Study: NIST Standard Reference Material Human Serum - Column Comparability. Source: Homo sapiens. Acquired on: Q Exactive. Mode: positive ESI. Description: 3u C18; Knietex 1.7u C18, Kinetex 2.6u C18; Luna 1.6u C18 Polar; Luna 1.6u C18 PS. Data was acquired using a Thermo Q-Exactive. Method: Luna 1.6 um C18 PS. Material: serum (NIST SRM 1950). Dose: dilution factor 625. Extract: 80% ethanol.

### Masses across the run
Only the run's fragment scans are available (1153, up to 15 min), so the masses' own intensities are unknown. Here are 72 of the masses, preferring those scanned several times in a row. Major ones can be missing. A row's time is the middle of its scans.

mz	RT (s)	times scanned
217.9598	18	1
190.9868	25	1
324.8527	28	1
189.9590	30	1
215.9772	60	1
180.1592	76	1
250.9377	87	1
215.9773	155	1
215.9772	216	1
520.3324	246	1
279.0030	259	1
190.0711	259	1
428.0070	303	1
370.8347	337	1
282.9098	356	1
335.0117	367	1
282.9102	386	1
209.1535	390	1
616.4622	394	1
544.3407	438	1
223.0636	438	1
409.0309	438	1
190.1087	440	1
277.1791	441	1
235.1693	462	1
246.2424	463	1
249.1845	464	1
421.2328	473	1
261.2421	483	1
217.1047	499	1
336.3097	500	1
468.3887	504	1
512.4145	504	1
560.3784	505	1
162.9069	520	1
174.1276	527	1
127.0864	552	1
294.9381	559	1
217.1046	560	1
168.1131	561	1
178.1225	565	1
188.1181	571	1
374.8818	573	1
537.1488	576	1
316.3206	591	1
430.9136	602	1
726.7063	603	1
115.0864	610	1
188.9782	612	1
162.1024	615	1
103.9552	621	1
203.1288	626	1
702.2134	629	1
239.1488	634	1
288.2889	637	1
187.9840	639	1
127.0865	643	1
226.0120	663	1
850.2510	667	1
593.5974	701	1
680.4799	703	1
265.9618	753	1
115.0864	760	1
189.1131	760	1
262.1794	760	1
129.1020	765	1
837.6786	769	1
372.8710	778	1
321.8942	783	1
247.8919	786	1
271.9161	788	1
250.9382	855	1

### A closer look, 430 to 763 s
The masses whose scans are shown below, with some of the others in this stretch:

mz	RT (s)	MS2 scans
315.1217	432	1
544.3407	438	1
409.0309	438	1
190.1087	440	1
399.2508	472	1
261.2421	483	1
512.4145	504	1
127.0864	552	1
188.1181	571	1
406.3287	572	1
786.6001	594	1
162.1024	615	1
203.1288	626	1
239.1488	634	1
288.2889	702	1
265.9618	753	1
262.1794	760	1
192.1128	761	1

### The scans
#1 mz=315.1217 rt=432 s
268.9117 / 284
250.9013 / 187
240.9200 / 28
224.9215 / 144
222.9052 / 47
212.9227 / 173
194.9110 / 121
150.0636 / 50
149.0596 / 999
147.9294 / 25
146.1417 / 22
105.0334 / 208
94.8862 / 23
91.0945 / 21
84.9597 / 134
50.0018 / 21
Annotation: [M+H]+ of C18H18O5: Diethylene glycol dibenzoate, O=C(OCCOCCOC(=O)c1ccccc1)c1ccccc1, or an isomer much like it. Likely class: Benzene and substituted derivatives.
Ranked candidates for C18H18O5 [M+H]+: 42% Diethylene glycol dibenzoate, O=C(OCCOCCOC(=O)c1ccccc1)c1ccccc1; 58% not listed
Peak assignments: 105.0334 C7H5O+; 149.0596 C9H9O2+

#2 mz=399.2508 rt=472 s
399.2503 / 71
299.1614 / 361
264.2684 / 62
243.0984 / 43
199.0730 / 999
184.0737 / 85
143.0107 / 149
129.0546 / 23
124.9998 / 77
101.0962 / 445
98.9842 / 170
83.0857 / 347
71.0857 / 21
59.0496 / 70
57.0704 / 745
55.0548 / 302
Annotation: Ion formula C18H40O7P+; adduct and structure open. Likely class: Organic phosphoric acids and derivatives.
Peak assignments: 55.0548 C4H7+; 57.0704 C4H9+; 59.0496 C3H7O+; 83.0857 C6H11+; 98.9842 H4O4P+; 101.0962 C6H13O+; 124.9998 C2H6O4P+; 143.0107 C2H8O5P+; 199.0730 C6H16O5P+; 243.0984 C8H20O6P+; 299.1614 C12H28O6P+; 399.2503 precursor

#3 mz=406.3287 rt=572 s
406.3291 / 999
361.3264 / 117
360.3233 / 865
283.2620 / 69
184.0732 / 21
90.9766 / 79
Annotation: Likely formula C23H45NO3 ([M+Na]+, ion C23H45NNaO3+). Another ion of the same compound would help confirm this.
Peak assignments: 283.2620 C18H35O2+; 360.3233 C22H43NNaO+ (loss of CH2O2); 406.3291 precursor

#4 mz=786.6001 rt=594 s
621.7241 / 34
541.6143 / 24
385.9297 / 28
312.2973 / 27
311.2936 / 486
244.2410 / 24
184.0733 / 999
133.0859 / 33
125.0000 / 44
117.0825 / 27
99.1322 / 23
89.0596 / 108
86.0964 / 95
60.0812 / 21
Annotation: Lipid: PC 36:2 (C44H84NO8P, [M+H]+). Sum composition; the individual chains are not resolved.
Peak assignments: 86.0964 C5H12N+; 125.0000 C2H6O4P+; 184.0733 C5H15NO4P+; 311.2936 C20H39O2+

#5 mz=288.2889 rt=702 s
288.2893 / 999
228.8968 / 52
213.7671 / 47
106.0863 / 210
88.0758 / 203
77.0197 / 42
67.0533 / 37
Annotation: Ion formula C17H38NO2+; adduct and structure open.
Peak assignments: 67.0533 C5H7+; 88.0758 C4H10NO+; 106.0863 C4H12NO2+; 288.2893 precursor

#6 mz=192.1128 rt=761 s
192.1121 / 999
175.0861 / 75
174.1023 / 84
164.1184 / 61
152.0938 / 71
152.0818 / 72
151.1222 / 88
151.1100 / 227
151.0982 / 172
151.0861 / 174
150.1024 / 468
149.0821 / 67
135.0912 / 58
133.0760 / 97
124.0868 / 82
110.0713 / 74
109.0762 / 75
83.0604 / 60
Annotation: Ion formula C10H14N3O+; adduct and structure open.
Peak assignments: 83.0604 C4H7N2+; 109.0762 C6H9N2+ (loss of C4H5NO); 110.0713 C5H8N3+ (loss of C5H6O); 124.0868 C6H10N3+ (loss of C4H4O); 133.0760 C8H9N2+ (loss of C2H5NO); 135.0912 C8H11N2+ (loss of C2H3NO); 150.1024 C8H12N3+ (loss of C2H2O); 151.0861 C8H11N2O+ (loss of C2H3N); 151.0982 C9H13NO+•; 151.1100 C8H13N3+•; 152.0818 C7H10N3O+ (loss of C3H4); 152.0938 C8H12N2O+•; 164.1184 C9H14N3+ (loss of CO); 174.1023 C10H12N3+ (loss of H2O); 175.0861 C10H11N2O+ (loss of NH3); 192.1121 precursor

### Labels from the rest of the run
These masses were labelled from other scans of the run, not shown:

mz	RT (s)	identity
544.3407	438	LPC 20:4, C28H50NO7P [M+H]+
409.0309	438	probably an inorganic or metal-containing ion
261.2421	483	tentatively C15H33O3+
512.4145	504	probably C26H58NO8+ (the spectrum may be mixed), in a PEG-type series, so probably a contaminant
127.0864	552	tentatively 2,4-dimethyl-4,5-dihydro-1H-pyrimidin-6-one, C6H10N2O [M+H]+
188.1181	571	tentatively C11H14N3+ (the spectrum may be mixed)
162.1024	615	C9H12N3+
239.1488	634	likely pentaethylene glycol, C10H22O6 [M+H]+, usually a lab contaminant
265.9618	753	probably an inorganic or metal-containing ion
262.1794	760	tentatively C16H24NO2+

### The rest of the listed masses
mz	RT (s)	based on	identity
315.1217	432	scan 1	Diethylene glycol dibenzoate or an isomer, C18H18O5 [M+H]+, usually a lab contaminant
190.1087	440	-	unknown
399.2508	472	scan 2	C18H40O7P+
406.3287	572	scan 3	probably C23H45NO3 [M+Na]+
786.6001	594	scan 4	PC 36:2, C44H84NO8P [M+H]+
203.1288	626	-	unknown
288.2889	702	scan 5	C17H38NO2+
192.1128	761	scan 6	C10H14N3O+